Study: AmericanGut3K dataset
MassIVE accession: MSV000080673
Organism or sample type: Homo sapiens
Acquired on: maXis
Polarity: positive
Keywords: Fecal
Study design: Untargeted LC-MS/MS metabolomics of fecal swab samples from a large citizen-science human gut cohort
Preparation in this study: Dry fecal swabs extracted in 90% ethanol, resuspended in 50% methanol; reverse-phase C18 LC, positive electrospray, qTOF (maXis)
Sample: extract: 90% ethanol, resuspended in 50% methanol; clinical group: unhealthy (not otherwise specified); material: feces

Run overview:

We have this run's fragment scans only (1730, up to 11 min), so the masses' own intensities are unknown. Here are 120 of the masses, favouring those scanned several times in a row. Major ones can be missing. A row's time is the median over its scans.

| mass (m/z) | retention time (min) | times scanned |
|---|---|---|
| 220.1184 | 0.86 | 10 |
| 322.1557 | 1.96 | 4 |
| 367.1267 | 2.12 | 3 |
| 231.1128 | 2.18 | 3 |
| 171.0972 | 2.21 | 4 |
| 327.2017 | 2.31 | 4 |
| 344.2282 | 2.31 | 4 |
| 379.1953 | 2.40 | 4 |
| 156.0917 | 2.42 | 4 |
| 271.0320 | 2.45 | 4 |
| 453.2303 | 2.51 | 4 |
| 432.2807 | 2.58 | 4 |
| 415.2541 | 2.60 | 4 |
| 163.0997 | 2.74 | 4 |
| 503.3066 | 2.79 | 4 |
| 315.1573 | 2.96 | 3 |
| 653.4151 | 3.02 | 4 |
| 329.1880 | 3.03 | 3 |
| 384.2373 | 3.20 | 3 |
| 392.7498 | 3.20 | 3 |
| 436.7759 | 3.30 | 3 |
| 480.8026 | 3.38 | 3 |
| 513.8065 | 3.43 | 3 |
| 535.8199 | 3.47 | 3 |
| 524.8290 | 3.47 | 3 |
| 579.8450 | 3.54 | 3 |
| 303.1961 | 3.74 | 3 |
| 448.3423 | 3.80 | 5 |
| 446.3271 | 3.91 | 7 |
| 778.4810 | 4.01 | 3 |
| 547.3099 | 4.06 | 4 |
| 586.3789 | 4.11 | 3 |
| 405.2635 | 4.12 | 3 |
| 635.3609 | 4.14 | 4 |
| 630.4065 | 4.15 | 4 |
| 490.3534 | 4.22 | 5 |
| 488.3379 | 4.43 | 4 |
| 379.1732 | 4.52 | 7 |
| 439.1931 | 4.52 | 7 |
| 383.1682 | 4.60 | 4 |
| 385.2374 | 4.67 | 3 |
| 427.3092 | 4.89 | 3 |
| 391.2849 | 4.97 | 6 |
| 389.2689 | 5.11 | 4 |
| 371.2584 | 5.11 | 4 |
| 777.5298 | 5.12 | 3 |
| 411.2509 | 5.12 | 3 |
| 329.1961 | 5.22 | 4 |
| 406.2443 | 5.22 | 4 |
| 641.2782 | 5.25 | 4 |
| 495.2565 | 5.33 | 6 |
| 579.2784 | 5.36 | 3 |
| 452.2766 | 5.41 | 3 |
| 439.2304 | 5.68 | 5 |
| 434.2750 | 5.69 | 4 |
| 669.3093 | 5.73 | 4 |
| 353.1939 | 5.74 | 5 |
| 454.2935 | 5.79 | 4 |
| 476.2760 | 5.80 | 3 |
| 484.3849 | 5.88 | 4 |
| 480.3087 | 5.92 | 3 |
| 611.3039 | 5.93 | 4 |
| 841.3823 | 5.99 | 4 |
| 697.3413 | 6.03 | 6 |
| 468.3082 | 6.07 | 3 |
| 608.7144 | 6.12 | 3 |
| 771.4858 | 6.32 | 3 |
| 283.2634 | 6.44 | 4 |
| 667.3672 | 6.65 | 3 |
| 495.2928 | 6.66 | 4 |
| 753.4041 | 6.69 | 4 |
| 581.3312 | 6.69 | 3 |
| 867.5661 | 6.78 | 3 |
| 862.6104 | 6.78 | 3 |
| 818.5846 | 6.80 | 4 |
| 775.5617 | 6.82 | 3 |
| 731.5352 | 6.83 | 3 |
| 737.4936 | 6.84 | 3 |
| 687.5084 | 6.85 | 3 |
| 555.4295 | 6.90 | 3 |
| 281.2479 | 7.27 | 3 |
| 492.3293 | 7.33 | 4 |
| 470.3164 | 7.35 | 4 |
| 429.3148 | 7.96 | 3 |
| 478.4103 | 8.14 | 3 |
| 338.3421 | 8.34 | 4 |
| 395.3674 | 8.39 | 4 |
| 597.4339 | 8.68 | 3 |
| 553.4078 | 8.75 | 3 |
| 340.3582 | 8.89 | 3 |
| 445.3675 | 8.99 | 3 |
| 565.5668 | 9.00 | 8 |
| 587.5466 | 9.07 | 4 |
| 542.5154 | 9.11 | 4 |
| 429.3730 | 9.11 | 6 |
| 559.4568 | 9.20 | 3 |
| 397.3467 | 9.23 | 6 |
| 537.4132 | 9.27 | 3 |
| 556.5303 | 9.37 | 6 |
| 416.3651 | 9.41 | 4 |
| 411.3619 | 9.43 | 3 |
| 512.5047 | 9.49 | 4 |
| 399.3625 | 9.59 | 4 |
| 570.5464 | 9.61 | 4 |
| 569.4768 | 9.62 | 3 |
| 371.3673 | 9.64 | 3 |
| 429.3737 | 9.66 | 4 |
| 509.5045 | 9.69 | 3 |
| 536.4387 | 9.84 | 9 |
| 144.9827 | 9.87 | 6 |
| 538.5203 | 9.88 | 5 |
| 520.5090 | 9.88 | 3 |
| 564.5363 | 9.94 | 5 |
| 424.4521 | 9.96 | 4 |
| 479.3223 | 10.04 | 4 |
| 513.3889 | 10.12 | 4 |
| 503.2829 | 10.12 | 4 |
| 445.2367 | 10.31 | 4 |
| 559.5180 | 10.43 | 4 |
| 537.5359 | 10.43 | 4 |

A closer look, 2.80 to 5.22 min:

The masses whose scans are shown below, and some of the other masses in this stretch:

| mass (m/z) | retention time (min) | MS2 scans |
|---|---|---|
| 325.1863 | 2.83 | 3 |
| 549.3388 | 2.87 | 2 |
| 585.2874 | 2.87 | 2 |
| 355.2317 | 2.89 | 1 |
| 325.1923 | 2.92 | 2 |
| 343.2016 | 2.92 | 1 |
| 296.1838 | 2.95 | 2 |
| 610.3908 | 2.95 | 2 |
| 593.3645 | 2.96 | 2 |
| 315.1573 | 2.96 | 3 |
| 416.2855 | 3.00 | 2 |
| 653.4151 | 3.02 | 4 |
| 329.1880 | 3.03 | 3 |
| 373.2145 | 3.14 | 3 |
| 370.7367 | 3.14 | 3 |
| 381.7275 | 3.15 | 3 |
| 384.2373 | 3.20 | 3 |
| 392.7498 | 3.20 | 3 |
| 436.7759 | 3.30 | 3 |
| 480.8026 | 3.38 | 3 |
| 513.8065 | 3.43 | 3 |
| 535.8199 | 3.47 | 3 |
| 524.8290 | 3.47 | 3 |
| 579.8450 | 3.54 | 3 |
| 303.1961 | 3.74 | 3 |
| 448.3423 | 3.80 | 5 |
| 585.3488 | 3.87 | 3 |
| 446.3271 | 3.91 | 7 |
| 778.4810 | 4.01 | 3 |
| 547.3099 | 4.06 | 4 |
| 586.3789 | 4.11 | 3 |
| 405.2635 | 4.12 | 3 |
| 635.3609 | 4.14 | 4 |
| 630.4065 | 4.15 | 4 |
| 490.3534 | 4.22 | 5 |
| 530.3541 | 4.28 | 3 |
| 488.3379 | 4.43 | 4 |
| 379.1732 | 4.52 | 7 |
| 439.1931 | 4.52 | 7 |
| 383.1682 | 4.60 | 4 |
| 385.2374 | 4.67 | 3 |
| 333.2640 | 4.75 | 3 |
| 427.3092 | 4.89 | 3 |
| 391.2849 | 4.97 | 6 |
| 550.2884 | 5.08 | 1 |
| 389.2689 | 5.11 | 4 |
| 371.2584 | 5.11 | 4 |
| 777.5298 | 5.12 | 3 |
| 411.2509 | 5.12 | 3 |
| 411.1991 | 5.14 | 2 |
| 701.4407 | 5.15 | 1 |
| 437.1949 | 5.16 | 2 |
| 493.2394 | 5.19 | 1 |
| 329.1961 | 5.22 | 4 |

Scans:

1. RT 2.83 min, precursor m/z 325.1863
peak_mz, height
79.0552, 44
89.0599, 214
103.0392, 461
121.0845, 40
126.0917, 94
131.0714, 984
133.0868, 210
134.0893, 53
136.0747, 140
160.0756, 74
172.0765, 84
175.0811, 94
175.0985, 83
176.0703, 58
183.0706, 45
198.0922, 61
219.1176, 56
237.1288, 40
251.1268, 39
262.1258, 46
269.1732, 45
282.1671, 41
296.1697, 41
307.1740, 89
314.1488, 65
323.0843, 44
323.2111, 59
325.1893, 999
Low-mass fragments fit 126.0917 C7H12NO+, 103.0392 C4H7O3+, 89.0599 C4H9O2+.

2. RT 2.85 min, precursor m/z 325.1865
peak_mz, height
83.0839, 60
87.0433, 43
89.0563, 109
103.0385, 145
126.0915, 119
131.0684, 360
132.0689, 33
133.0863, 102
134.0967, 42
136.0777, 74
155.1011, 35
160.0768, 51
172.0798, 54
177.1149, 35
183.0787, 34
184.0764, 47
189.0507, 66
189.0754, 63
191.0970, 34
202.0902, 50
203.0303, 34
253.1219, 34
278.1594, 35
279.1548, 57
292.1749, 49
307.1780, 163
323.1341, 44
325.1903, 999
Low-mass fragments fit 134.0967 C9H12N+, 126.0915 C7H12NO+, 103.0385 C4H7O3+, 87.0433 C4H7O2+.

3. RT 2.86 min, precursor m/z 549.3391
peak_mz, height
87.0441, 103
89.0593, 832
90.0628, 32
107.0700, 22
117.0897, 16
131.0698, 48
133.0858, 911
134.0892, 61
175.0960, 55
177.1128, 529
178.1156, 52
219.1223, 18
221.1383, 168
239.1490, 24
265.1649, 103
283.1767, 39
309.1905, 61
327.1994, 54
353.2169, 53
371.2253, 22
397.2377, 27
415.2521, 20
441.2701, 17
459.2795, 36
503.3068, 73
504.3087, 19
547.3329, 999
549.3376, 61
Low-mass fragments fit 89.0593 C4H9O2+, 87.0441 C4H7O2+.

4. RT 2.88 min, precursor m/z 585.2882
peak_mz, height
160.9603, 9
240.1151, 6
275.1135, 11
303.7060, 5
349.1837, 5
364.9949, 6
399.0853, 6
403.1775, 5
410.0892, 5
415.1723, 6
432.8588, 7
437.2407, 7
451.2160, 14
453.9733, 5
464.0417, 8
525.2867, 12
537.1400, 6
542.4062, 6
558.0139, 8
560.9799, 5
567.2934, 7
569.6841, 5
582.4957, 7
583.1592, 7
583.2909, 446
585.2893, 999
Best ion formula, uncertain: C24H50KO13+. A better scan would help confirm this.

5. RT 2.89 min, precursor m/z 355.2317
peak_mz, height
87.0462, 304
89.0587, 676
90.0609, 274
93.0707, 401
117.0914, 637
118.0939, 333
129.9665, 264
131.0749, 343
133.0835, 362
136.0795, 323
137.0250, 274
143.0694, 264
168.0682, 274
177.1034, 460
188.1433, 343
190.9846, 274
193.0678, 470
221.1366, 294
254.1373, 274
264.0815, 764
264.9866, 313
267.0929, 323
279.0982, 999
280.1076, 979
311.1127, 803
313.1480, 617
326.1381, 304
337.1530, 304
Low-mass fragments fit 117.0914 C6H13O2+, 89.0587 C4H9O2+.

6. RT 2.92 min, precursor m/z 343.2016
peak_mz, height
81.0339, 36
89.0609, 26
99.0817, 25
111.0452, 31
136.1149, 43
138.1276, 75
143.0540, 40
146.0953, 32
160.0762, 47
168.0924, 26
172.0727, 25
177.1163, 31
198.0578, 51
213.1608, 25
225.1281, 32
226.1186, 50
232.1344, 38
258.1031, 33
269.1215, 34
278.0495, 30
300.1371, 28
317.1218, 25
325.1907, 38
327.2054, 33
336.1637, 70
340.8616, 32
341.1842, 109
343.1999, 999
Best ion formula, uncertain: C20H27N2O3+.

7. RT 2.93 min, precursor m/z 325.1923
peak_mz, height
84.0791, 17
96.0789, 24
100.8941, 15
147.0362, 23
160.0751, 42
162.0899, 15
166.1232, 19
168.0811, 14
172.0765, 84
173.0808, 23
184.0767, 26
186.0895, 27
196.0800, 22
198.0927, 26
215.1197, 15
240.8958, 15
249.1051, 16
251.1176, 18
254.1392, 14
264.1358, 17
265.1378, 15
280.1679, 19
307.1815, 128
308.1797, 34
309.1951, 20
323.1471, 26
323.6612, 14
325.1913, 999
Best ion formula, uncertain: C20H25N2O2+. A better scan would help confirm this.

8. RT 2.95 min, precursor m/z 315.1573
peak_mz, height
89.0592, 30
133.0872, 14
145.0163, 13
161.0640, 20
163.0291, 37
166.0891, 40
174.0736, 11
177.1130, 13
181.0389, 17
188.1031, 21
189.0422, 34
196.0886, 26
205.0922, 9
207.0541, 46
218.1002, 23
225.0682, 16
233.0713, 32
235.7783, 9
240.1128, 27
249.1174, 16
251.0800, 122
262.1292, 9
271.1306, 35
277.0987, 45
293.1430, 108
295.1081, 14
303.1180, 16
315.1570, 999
Best ion formula, uncertain: C19H23O4+. A better scan would help confirm this.

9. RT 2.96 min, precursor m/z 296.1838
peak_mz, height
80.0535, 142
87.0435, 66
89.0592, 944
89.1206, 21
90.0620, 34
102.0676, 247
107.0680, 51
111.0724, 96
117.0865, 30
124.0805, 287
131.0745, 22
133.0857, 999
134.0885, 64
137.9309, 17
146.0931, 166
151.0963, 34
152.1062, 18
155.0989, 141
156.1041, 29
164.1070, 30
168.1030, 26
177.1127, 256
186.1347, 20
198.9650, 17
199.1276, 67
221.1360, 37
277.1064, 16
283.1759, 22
Best ion formula, uncertain: C16H26NO4+. A better scan would help confirm this.
Peak assignments: 87.0435 = C4H7O2+

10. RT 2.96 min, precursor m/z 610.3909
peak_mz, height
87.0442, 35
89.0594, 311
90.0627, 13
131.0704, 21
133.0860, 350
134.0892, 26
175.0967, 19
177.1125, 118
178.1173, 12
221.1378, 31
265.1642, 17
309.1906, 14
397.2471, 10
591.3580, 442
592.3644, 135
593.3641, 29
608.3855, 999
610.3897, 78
Low-mass fragments fit 89.0594 C4H9O2+.

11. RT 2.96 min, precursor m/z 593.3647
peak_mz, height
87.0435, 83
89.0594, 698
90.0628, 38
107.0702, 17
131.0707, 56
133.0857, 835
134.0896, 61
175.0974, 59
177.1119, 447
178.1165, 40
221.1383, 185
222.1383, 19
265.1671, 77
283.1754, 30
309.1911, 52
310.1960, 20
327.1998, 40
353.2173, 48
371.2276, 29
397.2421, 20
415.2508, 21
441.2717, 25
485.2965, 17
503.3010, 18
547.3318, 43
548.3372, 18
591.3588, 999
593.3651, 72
Low-mass fragments fit 131.0707 C6H11O3+, 89.0594 C4H9O2+, 87.0435 C4H7O2+.

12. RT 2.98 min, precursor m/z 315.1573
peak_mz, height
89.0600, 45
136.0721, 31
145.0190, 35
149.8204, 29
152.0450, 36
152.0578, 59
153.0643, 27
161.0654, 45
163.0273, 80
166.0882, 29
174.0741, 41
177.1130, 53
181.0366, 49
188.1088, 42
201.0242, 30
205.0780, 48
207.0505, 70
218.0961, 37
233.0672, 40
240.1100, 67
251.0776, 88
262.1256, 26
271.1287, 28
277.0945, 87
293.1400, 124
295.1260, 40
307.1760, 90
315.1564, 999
Best ion formula, uncertain: C19H23O4+. A better scan would help confirm this.

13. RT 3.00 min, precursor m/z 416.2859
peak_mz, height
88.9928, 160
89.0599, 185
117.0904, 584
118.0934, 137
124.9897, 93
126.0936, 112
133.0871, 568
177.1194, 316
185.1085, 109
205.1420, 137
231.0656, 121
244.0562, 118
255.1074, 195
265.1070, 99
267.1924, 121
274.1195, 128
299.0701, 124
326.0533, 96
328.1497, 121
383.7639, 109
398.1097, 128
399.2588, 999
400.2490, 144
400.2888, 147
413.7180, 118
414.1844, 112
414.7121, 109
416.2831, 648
Best ion formula, uncertain: C18H42NO9+. A better scan would help confirm this.

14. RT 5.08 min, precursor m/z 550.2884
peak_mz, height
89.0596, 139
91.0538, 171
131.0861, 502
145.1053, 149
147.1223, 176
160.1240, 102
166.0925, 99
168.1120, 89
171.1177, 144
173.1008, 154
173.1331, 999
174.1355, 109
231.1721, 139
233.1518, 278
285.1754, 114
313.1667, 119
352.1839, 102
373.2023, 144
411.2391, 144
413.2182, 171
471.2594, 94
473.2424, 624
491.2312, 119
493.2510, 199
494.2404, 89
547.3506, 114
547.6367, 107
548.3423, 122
Best ion formula, uncertain: C25H44NO12+. A better scan would help confirm this.
Peak assignments: 89.0596 = C4H9O2+ | 91.0538 = C7H7+ | 131.0861 = C10H11+ | 160.1240 = C12H16+• | 173.1331 = C13H17+ | 233.1518 = C15H21O2+ | 373.2023 = C22H29O5+ | 411.2391 = C22H35O7+ | 471.2594 = C24H39O9+ (loss of CH5NO3) | 493.2510 = C22H39NO11+•

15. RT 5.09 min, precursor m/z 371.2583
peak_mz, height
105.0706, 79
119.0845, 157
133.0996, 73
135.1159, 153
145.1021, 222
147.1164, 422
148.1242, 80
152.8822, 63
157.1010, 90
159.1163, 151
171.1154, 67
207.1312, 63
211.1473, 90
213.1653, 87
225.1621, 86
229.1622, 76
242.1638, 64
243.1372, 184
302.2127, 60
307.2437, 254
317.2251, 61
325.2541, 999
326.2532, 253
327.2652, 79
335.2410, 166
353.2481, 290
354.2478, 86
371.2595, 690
Ion formula C24H35O3+; adduct and structure open.

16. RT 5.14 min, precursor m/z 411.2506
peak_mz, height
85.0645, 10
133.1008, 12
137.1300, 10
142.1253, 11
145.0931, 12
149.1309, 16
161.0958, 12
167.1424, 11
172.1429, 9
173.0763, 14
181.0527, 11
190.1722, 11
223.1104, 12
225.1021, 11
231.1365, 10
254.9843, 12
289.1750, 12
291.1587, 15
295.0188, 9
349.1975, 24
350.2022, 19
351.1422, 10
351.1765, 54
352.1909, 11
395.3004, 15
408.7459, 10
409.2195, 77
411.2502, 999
Best ion formula, uncertain: C24H36NaO4+. A better scan would help confirm this.

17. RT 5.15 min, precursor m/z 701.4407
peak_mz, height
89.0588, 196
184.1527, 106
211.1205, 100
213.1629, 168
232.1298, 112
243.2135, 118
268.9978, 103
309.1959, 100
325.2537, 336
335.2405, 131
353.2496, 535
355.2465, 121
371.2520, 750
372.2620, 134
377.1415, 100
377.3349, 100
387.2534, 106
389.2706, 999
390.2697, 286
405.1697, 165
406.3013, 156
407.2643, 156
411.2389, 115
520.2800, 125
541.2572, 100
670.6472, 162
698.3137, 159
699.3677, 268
Best ion formula, uncertain: C44H61O7+.

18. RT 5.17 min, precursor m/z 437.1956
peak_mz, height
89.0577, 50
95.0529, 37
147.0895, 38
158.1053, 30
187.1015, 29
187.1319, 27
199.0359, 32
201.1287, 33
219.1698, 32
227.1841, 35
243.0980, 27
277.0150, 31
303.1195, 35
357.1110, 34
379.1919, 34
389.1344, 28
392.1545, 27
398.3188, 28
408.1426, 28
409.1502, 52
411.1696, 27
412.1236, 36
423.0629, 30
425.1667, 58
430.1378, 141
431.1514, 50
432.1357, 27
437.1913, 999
Best ion formula, uncertain: C24H30NaO6+. A better scan would help confirm this.

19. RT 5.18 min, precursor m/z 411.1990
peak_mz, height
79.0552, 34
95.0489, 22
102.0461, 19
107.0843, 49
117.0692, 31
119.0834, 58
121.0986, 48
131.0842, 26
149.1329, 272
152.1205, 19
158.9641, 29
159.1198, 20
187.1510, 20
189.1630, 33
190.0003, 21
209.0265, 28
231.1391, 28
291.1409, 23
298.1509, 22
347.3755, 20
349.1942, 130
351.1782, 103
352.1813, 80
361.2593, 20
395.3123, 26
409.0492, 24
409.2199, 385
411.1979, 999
Likely formula C19H32O8 ([M+Na]+, ion C19H32NaO8+).

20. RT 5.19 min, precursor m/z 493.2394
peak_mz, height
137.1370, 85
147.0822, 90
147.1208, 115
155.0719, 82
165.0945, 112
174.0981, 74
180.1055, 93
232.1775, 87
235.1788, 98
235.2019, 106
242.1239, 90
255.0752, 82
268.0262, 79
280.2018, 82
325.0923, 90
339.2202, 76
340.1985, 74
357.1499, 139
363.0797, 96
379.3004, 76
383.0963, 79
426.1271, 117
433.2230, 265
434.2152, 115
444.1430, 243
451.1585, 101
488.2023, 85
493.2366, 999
Best ion formula, uncertain: C24H38NaO9+. A better scan would help confirm this.

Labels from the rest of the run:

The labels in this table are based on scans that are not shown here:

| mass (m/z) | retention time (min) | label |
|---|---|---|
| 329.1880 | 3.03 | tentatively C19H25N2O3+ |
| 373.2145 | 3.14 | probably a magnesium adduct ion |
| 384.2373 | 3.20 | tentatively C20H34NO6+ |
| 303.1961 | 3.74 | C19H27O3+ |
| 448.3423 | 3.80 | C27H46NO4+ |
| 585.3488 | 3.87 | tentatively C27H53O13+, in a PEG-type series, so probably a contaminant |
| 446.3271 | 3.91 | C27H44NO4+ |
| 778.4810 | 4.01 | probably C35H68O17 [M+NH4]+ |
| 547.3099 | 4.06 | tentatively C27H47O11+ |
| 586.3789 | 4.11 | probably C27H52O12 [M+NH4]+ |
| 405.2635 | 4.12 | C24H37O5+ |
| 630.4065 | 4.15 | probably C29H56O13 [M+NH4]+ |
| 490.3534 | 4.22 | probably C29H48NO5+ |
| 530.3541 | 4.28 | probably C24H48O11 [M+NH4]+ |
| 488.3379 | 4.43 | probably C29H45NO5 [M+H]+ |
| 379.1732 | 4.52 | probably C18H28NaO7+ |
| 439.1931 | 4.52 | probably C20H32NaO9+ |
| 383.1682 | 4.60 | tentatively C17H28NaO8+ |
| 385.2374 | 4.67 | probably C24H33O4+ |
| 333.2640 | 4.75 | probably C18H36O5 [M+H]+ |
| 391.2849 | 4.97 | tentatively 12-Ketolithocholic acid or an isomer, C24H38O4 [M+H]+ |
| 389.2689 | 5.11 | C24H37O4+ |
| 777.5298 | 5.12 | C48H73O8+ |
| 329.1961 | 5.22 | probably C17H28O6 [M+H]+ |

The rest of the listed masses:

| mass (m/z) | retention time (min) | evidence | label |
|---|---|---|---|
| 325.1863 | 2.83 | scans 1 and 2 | unlabelled |
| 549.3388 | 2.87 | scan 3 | unlabelled |
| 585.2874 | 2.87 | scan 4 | tentatively C24H50KO13+ |
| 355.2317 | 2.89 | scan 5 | unlabelled |
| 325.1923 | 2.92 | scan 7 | tentatively C20H25N2O2+ |
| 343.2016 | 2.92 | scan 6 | tentatively C20H27N2O3+ |
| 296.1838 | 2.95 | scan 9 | tentatively C16H26NO4+ |
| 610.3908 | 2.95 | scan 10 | unlabelled |
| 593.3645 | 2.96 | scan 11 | unlabelled |
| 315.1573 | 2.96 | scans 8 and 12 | tentatively C19H23O4+ |
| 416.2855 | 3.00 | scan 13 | tentatively C18H42NO9+ |
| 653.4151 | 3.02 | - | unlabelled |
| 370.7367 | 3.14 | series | probably an ethoxylated polymer, one of a series 44.026 Da apart in neutral mass |
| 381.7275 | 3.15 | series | probably an ethoxylated polymer, one of a series 44.026 Da apart in neutral mass |
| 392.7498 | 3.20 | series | probably an ethoxylated polymer, one of a series 44.026 Da apart in neutral mass |
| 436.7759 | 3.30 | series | probably an ethoxylated polymer, one of a series 44.026 Da apart in neutral mass |
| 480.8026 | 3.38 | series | probably an ethoxylated polymer, one of a series 44.026 Da apart in neutral mass |
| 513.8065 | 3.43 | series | probably an ethoxylated polymer, one of a series 44.026 Da apart in neutral mass |
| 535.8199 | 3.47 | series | probably an ethoxylated polymer, one of a series 44.026 Da apart in neutral mass |
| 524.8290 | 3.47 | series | probably an ethoxylated polymer, one of a series 44.026 Da apart in neutral mass |
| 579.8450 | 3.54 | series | probably an ethoxylated polymer, one of a series 44.026 Da apart in neutral mass |
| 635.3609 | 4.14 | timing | probably [M+Na]+ of the molecule that gives 630.4065 (C29H56O13) |
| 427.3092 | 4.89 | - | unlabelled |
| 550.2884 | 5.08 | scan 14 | tentatively C25H44NO12+ |
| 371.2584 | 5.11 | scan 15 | probably C24H35O3+ |
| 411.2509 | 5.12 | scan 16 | tentatively C24H36NaO4+ |
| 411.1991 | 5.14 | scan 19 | probably C19H32O8 [M+Na]+ |
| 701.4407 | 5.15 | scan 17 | tentatively C44H61O7+ |
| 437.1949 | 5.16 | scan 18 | tentatively C24H30NaO6+ |
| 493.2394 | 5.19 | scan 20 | tentatively C24H38NaO9+ |

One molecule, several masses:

- At 4.15 min, 2 masses probably come from one molecule, C29H56O13: 630.4065 [M+NH4]+ and 635.3609 [M+Na]+.